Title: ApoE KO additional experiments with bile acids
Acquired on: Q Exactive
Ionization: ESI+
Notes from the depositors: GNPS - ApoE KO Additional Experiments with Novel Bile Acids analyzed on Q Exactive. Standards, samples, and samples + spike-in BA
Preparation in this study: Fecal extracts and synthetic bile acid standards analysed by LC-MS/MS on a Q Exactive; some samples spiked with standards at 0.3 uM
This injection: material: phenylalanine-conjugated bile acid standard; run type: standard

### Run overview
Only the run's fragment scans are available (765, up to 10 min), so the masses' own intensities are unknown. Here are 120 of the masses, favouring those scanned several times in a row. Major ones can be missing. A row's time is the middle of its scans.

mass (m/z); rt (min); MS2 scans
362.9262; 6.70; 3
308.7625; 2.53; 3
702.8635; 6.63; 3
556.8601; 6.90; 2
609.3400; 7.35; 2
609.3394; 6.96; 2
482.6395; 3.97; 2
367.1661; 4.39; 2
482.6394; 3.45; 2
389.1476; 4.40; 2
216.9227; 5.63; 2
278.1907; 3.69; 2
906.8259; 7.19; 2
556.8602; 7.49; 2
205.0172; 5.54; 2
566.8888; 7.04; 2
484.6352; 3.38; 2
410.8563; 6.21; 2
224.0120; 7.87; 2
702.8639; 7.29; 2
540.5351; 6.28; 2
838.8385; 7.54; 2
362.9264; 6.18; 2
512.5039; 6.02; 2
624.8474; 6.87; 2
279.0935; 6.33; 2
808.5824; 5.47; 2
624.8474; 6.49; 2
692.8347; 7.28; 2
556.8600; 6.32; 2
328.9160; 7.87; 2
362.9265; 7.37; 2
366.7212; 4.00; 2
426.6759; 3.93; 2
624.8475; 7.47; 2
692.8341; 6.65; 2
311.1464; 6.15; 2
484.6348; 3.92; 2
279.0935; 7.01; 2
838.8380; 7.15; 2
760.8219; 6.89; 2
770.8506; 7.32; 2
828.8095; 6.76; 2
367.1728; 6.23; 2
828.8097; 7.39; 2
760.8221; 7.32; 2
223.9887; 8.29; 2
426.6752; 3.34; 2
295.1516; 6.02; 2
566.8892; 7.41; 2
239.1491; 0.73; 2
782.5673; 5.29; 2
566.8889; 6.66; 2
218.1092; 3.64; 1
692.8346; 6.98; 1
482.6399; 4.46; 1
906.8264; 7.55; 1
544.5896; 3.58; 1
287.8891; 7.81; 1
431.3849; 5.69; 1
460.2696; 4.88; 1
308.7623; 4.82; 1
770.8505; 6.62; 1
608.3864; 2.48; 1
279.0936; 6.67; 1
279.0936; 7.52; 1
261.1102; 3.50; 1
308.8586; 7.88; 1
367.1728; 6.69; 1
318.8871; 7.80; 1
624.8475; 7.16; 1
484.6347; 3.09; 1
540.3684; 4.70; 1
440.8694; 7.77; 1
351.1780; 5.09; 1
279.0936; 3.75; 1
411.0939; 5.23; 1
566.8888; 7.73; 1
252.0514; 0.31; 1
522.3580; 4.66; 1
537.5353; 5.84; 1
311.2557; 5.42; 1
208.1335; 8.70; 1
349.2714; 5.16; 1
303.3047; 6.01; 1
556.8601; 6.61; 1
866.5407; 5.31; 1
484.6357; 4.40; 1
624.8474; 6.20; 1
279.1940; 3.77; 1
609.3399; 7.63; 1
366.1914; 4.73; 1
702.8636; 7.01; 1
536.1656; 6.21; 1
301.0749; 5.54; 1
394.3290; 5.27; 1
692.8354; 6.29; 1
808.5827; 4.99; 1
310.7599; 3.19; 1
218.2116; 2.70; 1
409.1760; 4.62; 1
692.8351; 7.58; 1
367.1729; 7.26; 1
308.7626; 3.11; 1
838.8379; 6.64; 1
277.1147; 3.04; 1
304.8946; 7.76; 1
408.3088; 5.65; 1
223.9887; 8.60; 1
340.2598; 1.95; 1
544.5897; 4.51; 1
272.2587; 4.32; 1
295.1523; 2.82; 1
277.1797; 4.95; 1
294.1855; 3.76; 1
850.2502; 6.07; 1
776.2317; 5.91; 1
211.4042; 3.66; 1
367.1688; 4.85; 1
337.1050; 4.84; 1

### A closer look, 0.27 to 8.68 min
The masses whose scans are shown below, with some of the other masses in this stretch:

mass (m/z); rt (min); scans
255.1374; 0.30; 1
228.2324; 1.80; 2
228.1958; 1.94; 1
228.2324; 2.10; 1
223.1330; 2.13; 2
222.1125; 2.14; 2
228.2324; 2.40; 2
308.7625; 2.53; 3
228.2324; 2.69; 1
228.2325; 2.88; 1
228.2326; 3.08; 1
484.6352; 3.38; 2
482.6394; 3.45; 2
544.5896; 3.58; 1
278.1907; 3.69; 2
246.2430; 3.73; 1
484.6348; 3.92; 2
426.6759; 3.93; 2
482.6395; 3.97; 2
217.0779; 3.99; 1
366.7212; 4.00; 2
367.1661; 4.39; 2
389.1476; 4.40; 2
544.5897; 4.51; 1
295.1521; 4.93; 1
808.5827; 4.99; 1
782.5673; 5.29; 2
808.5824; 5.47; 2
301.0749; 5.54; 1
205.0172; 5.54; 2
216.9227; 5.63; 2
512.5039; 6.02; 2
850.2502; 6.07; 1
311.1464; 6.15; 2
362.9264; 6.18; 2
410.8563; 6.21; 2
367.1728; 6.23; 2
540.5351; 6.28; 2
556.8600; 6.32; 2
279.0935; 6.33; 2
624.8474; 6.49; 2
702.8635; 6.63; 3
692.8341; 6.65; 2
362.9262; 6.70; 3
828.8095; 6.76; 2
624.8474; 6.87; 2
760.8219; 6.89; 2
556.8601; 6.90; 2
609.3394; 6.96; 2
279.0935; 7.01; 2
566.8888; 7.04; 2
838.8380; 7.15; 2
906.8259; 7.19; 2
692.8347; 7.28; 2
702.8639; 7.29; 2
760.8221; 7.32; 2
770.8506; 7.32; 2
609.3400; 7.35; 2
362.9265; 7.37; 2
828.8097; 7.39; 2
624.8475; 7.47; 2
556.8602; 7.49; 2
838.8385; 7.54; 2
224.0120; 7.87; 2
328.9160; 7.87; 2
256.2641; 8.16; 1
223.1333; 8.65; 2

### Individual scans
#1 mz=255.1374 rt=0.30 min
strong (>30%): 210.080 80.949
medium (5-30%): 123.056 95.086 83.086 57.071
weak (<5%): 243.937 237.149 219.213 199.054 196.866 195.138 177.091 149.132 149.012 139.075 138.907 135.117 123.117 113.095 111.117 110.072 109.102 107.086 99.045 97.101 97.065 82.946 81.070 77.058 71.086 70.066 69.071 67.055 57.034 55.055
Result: Neutral losses: C2H7N to 210.080. Small ions: 95.086 C7H11+, 83.086 C6H11+.

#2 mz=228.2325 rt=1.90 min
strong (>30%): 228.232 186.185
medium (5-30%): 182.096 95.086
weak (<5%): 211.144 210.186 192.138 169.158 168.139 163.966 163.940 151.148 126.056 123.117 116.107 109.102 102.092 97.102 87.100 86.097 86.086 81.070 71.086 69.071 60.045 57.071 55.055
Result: C14H30NO+; most likely C14H29NO as [M+H]+. No structure assigned. Estimated probability 0.96.
Chance of each structure for C14H29NO [M+H]+:
  0.19 N-propan-2-ylundecanamide, CCCCCCCCCCC(=O)NC(C)C
  0.08 N-propylundecanamide, CCCCCCCCCCC(=O)NCCC
  0.04 NN-Dimethyllauramide, CCCCCCCCCCCC(=O)N(C)C
  0.69 none of these
Assigned peaks:
  m/z 57.071 C4H9+
  m/z 81.070 C6H9+
  m/z 86.097 C5H12N+
  m/z 95.086 C7H11+
  m/z 109.102 C8H13+
  m/z 151.148 C11H19+
  m/z 186.185 C11H24NO+ loss of C3H6
  m/z 228.232 C14H30NO+ (precursor)

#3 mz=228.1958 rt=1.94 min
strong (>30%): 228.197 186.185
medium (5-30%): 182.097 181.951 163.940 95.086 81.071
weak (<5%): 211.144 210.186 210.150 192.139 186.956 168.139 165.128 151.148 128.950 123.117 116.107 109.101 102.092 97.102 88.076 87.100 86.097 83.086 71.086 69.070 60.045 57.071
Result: C13H26NO2+; most likely C13H25NO2 as [M+H]+. No structure assigned. Estimated probability 0.94.
Chance of each structure for C13H25NO2 [M+H]+:
  0.19 CCCC(O)CC1CCCC(CC(C)=O)N1
  0.11 4-Nonanoylmorpholine, CCCCCCCCC(=O)N1CCOCC1
  0.07 N-(11-oxoundecyl)acetamide, CC(=O)NCCCCCCCCCCC=O
  0.07 N-(10-oxoundecyl)acetamide, CC(=O)CCCCCCCCCNC(C)=O
  0.03 N-(9-methyl-8-oxodecyl)acetamide, CC(=O)NCCCCCCCC(=O)C(C)C
  0.53 none of these
Assigned peaks:
  m/z 81.071 C6H9+
  m/z 86.097 C5H12N+
  m/z 95.086 C7H11+
  m/z 109.101 C8H13+
  m/z 151.148 C11H19+ loss of C2H7NO2
  m/z 186.185 C11H24NO+ loss of C2H2O
  m/z 228.197 C13H26NO2+ (precursor)

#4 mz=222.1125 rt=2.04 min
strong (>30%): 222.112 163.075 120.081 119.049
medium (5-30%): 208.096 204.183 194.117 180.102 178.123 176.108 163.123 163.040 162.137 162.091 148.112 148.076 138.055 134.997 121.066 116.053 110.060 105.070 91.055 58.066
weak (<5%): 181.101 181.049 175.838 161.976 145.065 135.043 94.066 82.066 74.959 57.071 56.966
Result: Ion formula C12H16NO3+; adduct and structure open. Estimated probability 0.99.
Assigned peaks:
  m/z 57.071 C4H9+
  m/z 58.066 C3H8N+
  m/z 82.066 C5H8N+
  m/z 91.055 C7H7+
  m/z 94.066 C6H8N+
  m/z 105.070 C8H9+
  m/z 110.060 C6H8NO+
  m/z 119.049 C8H7O+
  m/z 120.081 C8H10N+
  m/z 121.066 C8H9O+
  m/z 138.055 C7H8NO2+ loss of C5H8O
  m/z 145.065 C10H9O+ loss of C2H7NO2
  m/z 148.076 C9H10NO+ loss of C3H6O2
  m/z 148.112 C10H14N+ loss of C2H2O3
  m/z 162.091 C10H12NO+ loss of C2H4O2
  m/z 163.040 C9H7O3+ loss of C3H9N
  m/z 163.075 C10H11O2+ loss of C2H5NO
  m/z 176.108 C11H14NO+ loss of CH2O2
  m/z 178.123 C11H16NO+ loss of CO2
  m/z 180.102 C10H14NO2+ loss of C2H2O
  m/z 194.117 C11H16NO2+ loss of CO
  m/z 222.112 C12H16NO3+ (precursor)

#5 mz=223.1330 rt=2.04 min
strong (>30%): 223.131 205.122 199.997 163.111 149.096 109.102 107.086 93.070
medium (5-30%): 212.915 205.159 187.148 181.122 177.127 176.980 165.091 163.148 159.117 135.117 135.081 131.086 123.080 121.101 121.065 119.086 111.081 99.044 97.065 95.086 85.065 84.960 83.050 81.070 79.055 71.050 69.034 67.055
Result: Neutral losses: H2O to 205.122, C2H2O to 181.122, C2H4O2 to 163.111, CH2O2 + H2O to 159.117. Small ions: 163.148 C12H19+, 159.117 C12H15+, 135.117 C10H15+, 135.081 C9H11O+, 131.086 C10H11+, 123.080 C8H11O+, 121.101 C9H13+, 121.065 C8H9O+, 119.086 C9H11+, 111.081 C7H11O+, 109.102 C8H13+, 107.086 C8H11+, 99.044 C5H7O2+, 97.065 C6H9O+, 95.086 C7H11+, 93.070 C7H9+, 85.065 C5H9O+, 83.050 C5H7O+, 81.070 C6H9+, 79.055 C6H7+, 71.050 C4H7O+, 67.055 C5H7+.

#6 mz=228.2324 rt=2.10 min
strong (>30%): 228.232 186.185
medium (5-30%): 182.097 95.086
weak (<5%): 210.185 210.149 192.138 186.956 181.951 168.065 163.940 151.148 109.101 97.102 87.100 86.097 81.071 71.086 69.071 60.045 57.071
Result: C14H30NO+; most likely C14H29NO as [M+H]+. No structure assigned. Estimated probability 0.95.
Chance of each structure for C14H29NO [M+H]+:
  0.19 N-propan-2-ylundecanamide, CCCCCCCCCCC(=O)NC(C)C
  0.08 N-propylundecanamide, CCCCCCCCCCC(=O)NCCC
  0.04 NN-Dimethyllauramide, CCCCCCCCCCCC(=O)N(C)C
  0.69 none of these
Assigned peaks:
  m/z 81.071 C6H9+
  m/z 86.097 C5H12N+
  m/z 95.086 C7H11+
  m/z 109.101 C8H13+
  m/z 151.148 C11H19+
  m/z 186.185 C11H24NO+ loss of C3H6
  m/z 228.232 C14H30NO+ (precursor)

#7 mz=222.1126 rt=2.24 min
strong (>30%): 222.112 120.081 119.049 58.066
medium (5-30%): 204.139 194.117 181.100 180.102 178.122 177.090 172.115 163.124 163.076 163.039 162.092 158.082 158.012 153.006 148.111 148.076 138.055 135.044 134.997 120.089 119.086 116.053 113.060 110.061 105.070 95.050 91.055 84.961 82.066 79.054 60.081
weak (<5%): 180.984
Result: Ion formula C12H16NO3+; adduct and structure open. Estimated probability 0.99.
Assigned peaks:
  m/z 58.066 C3H8N+
  m/z 60.081 C3H10N+
  m/z 79.054 C6H7+
  m/z 82.066 C5H8N+
  m/z 91.055 C7H7+
  m/z 95.050 C6H7O+
  m/z 105.070 C8H9+
  m/z 110.061 C6H8NO+
  m/z 113.060 C6H9O2+
  m/z 119.049 C8H7O+
  m/z 119.086 C9H11+
  m/z 120.081 C8H10N+
  m/z 135.044 C8H7O2+ loss of C4H9NO
  m/z 138.055 C7H8NO2+ loss of C5H8O
  m/z 148.076 C9H10NO+ loss of C3H6O2
  m/z 148.111 C10H14N+ loss of C2H2O3
  m/z 158.082 C7H12NO3+ loss of C5H4
  m/z 162.092 C10H12NO+ loss of C2H4O2
  m/z 163.039 C9H7O3+ loss of C3H9N
  m/z 163.076 C10H11O2+ loss of C2H5NO
  m/z 178.122 C11H16NO+ loss of CO2
  m/z 180.102 C10H14NO2+ loss of C2H2O
  m/z 194.117 C11H16NO2+ loss of CO
  m/z 222.112 C12H16NO3+ (precursor)

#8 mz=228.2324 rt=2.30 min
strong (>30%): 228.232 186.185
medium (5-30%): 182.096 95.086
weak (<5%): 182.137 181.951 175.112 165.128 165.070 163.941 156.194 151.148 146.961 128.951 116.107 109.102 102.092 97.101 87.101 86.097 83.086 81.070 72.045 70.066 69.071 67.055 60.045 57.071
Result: C14H30NO+; most likely C14H29NO as [M+H]+. No structure assigned. Estimated probability 0.95.
Chance of each structure for C14H29NO [M+H]+:
  0.19 N-propan-2-ylundecanamide, CCCCCCCCCCC(=O)NC(C)C
  0.08 N-propylundecanamide, CCCCCCCCCCC(=O)NCCC
  0.04 NN-Dimethyllauramide, CCCCCCCCCCCC(=O)N(C)C
  0.69 none of these
Assigned peaks:
  m/z 81.070 C6H9+
  m/z 86.097 C5H12N+
  m/z 95.086 C7H11+
  m/z 151.148 C11H19+
  m/z 186.185 C11H24NO+ loss of C3H6
  m/z 228.232 C14H30NO+ (precursor)

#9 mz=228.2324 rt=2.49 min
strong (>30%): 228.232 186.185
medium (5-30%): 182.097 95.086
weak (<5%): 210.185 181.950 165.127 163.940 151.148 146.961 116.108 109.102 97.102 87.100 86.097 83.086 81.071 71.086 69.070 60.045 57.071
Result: C14H30NO+; most likely C14H29NO as [M+H]+. No structure assigned. Estimated probability 0.97.
Chance of each structure for C14H29NO [M+H]+:
  0.19 N-propan-2-ylundecanamide, CCCCCCCCCCC(=O)NC(C)C
  0.08 N-propylundecanamide, CCCCCCCCCCC(=O)NCCC
  0.04 NN-Dimethyllauramide, CCCCCCCCCCCC(=O)N(C)C
  0.69 none of these
Assigned peaks:
  m/z 60.045 C2H6NO+
  m/z 86.097 C5H12N+
  m/z 95.086 C7H11+
  m/z 109.102 C8H13+
  m/z 151.148 C11H19+
  m/z 186.185 C11H24NO+ loss of C3H6
  m/z 228.232 C14H30NO+ (precursor)

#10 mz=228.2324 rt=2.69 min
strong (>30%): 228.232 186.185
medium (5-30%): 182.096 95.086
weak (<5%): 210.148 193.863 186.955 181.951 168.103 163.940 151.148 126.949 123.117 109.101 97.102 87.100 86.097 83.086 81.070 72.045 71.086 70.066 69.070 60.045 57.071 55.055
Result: C14H30NO+; most likely C14H29NO as [M+H]+. No structure assigned. Estimated probability 0.96.
Chance of each structure for C14H29NO [M+H]+:
  0.19 N-propan-2-ylundecanamide, CCCCCCCCCCC(=O)NC(C)C
  0.08 N-propylundecanamide, CCCCCCCCCCC(=O)NCCC
  0.04 NN-Dimethyllauramide, CCCCCCCCCCCC(=O)N(C)C
  0.69 none of these
Assigned peaks:
  m/z 57.071 C4H9+
  m/z 69.070 C5H9+
  m/z 81.070 C6H9+
  m/z 86.097 C5H12N+
  m/z 95.086 C7H11+
  m/z 109.101 C8H13+
  m/z 151.148 C11H19+
  m/z 186.185 C11H24NO+ loss of C3H6
  m/z 228.232 C14H30NO+ (precursor)

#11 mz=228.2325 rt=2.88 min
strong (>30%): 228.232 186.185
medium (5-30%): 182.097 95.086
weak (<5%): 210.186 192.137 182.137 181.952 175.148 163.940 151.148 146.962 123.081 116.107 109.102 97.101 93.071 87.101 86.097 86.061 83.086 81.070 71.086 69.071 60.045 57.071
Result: C14H30NO+; most likely C14H29NO as [M+H]+. No structure assigned. Estimated probability 0.96.
Chance of each structure for C14H29NO [M+H]+:
  0.19 N-propan-2-ylundecanamide, CCCCCCCCCCC(=O)NC(C)C
  0.08 N-propylundecanamide, CCCCCCCCCCC(=O)NCCC
  0.04 NN-Dimethyllauramide, CCCCCCCCCCCC(=O)N(C)C
  0.69 none of these
Assigned peaks:
  m/z 81.070 C6H9+
  m/z 86.097 C5H12N+
  m/z 95.086 C7H11+
  m/z 109.102 C8H13+
  m/z 151.148 C11H19+
  m/z 186.185 C11H24NO+ loss of C3H6
  m/z 228.232 C14H30NO+ (precursor)

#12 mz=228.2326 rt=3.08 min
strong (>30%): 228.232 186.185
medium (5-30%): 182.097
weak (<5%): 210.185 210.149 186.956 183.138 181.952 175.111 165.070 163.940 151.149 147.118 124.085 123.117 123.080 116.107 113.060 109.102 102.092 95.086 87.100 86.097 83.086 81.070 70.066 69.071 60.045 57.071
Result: C14H30NO+; most likely C14H29NO as [M+H]+. No structure assigned. Estimated probability 0.95.
Chance of each structure for C14H29NO [M+H]+:
  0.19 N-propan-2-ylundecanamide, CCCCCCCCCCC(=O)NC(C)C
  0.08 N-propylundecanamide, CCCCCCCCCCC(=O)NCCC
  0.04 NN-Dimethyllauramide, CCCCCCCCCCCC(=O)N(C)C
  0.69 none of these
Assigned peaks:
  m/z 57.071 C4H9+
  m/z 60.045 C2H6NO+
  m/z 69.071 C5H9+
  m/z 81.070 C6H9+
  m/z 86.097 C5H12N+
  m/z 95.086 C7H11+
  m/z 109.102 C8H13+
  m/z 151.149 C11H19+
  m/z 186.185 C11H24NO+ loss of C3H6
  m/z 228.232 C14H30NO+ (precursor)

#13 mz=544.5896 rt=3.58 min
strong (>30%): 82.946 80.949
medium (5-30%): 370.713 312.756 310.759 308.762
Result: Likely inorganic or metal-containing ion. Estimated probability 0.80.

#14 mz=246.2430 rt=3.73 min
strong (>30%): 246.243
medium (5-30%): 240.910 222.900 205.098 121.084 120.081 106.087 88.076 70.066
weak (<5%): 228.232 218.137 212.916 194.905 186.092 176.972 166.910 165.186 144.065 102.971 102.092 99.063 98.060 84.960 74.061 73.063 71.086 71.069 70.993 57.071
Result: Ion formula probably C14H32NO2+.

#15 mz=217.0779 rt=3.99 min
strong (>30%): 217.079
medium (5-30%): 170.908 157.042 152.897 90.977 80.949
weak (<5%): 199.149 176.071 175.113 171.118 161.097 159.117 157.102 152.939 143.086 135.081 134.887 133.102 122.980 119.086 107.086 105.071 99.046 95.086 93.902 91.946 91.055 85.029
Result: Ion formula probably C13H14OP+.

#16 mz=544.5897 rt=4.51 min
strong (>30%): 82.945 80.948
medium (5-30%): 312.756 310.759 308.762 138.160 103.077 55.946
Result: Likely inorganic or metal-containing ion. Estimated probability 0.80.

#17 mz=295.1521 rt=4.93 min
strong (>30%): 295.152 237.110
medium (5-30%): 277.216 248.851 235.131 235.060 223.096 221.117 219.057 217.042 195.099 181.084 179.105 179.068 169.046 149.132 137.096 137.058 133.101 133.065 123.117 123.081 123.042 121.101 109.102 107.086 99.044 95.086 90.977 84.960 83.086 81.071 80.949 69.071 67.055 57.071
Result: Ion formula probably C14H24NaO5+. Estimated probability 0.65.
Assigned peaks:
  m/z 57.071 C4H9+
  m/z 67.055 C5H7+
  m/z 69.071 C5H9+
  m/z 81.071 C6H9+
  m/z 83.086 C6H11+
  m/z 95.086 C7H11+
  m/z 99.044 C5H7O2+
  m/z 107.086 C8H11+
  m/z 109.102 C8H13+
  m/z 121.101 C9H13+
  m/z 123.042 C5H8NaO2+
  m/z 123.081 C8H11O+
  m/z 123.117 C9H15+
  m/z 133.065 C9H9O+
  m/z 133.101 C10H13+
  m/z 137.058 C6H10NaO2+
  m/z 137.096 C9H13O+
  m/z 149.132 C11H17+
  m/z 179.068 C8H12NaO3+
  m/z 179.105 C9H16NaO2+
  m/z 181.084 C8H14NaO3+
  m/z 195.099 C9H16NaO3+
  m/z 235.131 C12H20NaO3+ loss of C2H4O2
  m/z 237.110 C11H18NaO4+ loss of C3H6O
  m/z 295.152 C14H24NaO5+ (precursor)

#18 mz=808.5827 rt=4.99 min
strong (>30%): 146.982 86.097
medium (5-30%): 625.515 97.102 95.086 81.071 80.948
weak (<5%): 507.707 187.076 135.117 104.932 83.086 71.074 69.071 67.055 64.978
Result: C44H84NNaO8P+; most likely C44H84NO8P as [M+Na]+. No structure assigned. Estimated probability 0.82. Class: Glycerophospholipids.
Assigned peaks:
  m/z 67.055 C5H7+
  m/z 69.071 C5H9+
  m/z 81.071 C6H9+
  m/z 83.086 C6H11+
  m/z 86.097 C5H12N+
  m/z 95.086 C7H11+
  m/z 97.102 C7H13+
  m/z 135.117 C10H15+
  m/z 146.982 C2H5NaO4P+

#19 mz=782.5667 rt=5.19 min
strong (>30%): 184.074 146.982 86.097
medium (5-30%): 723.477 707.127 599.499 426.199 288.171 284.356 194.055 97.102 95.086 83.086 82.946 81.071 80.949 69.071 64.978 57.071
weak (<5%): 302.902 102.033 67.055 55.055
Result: Ion formula probably C42H82NNaO8P+. Estimated probability 0.51.
Assigned peaks:
  m/z 55.055 C4H7+
  m/z 57.071 C4H9+
  m/z 67.055 C5H7+
  m/z 69.071 C5H9+
  m/z 81.071 C6H9+
  m/z 83.086 C6H11+
  m/z 86.097 C5H12N+
  m/z 95.086 C7H11+
  m/z 97.102 C7H13+
  m/z 102.033 C7H4N+
  m/z 146.982 C2H5NaO4P+
  m/z 288.171 C12H28NNaO3P+

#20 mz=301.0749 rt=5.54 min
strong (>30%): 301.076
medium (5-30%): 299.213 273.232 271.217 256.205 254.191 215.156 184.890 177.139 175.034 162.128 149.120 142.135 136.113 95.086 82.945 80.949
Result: Small ions: 95.086 C7H11+.

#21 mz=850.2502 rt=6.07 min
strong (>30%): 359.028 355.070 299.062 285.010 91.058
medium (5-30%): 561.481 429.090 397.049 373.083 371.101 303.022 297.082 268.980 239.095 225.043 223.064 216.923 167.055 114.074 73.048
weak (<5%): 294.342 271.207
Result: Likely siloxane background ion. Estimated probability 0.95.

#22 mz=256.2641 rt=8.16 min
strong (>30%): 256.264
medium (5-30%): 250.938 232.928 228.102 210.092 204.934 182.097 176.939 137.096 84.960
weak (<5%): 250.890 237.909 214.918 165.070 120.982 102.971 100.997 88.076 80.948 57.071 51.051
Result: Ion formula probably C16H34NO+. The call may need more than this one scan.

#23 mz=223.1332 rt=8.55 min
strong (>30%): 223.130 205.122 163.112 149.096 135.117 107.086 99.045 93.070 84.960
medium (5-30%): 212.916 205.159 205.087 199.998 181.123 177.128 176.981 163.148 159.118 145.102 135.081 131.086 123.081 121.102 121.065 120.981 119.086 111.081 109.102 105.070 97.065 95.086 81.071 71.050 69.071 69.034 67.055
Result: Neutral losses: H2O to 205.122, CH2O2 to 177.128, C2H4O2 to 163.112, CH2O2 + H2O to 159.118. Small ions: 163.148 C12H19+, 159.118 C12H15+, 149.096 C10H13O+, 145.102 C11H13+, 135.117 C10H15+, 135.081 C9H11O+, 131.086 C10H11+, 123.081 C8H11O+, 121.102 C9H13+, 121.065 C8H9O+, 119.086 C9H11+, 111.081 C7H11O+, 107.086 C8H11+, 105.070 C8H9+, 99.045 C5H7O2+, 97.065 C6H9O+, 93.070 C7H9+.

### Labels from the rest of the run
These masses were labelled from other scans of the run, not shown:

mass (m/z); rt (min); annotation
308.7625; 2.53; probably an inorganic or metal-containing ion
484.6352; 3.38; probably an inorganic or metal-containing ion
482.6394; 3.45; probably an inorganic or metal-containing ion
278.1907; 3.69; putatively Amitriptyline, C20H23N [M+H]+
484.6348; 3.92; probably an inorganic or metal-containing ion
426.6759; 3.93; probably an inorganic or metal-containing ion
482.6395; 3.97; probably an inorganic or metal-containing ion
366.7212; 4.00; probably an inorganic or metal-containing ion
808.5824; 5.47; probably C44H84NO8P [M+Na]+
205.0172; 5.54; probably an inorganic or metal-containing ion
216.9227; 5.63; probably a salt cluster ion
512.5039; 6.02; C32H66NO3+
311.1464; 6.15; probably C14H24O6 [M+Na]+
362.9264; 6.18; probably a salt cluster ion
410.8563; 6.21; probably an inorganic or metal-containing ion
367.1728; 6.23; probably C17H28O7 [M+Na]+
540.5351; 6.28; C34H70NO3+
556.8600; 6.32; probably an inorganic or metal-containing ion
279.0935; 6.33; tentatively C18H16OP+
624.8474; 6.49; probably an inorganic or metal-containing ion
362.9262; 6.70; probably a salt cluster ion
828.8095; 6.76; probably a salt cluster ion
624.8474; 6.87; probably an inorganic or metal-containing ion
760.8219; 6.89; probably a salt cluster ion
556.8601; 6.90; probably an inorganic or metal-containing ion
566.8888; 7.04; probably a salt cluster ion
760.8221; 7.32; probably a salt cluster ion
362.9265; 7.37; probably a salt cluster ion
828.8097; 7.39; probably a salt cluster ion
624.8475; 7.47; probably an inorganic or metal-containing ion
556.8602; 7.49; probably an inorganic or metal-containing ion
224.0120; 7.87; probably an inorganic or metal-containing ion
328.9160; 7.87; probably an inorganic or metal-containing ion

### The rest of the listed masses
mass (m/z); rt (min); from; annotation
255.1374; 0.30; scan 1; not assigned
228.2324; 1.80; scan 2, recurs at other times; probably C14H29NO [M+H]+ (perhaps background, or a peak's tail)
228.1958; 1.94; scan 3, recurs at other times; probably C13H25NO2 [M+H]+ (perhaps background, or a peak's tail)
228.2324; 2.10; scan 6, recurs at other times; probably C14H29NO [M+H]+ (perhaps background, or a peak's tail)
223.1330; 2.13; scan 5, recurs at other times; not assigned (perhaps background, or a peak's tail)
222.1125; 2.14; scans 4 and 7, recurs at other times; C12H16NO3+ (perhaps background, or a peak's tail)
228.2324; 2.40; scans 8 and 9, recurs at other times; probably C14H29NO [M+H]+ (perhaps background, or a peak's tail)
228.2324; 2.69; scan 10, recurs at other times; probably C14H29NO [M+H]+ (perhaps background, or a peak's tail)
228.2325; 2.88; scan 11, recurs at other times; probably C14H29NO [M+H]+ (perhaps background, or a peak's tail)
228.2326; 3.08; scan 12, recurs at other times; probably C14H29NO [M+H]+ (perhaps background, or a peak's tail)
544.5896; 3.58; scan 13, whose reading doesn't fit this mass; not assigned
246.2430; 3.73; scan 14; tentatively C14H32NO2+
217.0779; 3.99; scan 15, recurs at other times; tentatively C13H14OP+ (perhaps background, or a peak's tail)
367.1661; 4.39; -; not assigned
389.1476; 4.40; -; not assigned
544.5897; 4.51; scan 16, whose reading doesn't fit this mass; not assigned
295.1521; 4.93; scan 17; tentatively C14H24NaO5+
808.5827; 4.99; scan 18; probably C44H84NO8P [M+Na]+
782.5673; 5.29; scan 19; tentatively C42H82NNaO8P+
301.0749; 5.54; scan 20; not assigned
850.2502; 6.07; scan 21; probably a siloxane background ion
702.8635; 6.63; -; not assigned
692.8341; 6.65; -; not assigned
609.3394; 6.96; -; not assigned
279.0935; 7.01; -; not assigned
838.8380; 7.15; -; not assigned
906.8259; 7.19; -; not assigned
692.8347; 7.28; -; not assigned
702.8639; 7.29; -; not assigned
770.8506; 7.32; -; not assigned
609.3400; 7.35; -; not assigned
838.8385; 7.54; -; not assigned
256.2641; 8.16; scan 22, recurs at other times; tentatively C16H34NO+ (perhaps background, or a peak's tail)
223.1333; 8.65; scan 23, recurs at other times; not assigned (perhaps background, or a peak's tail)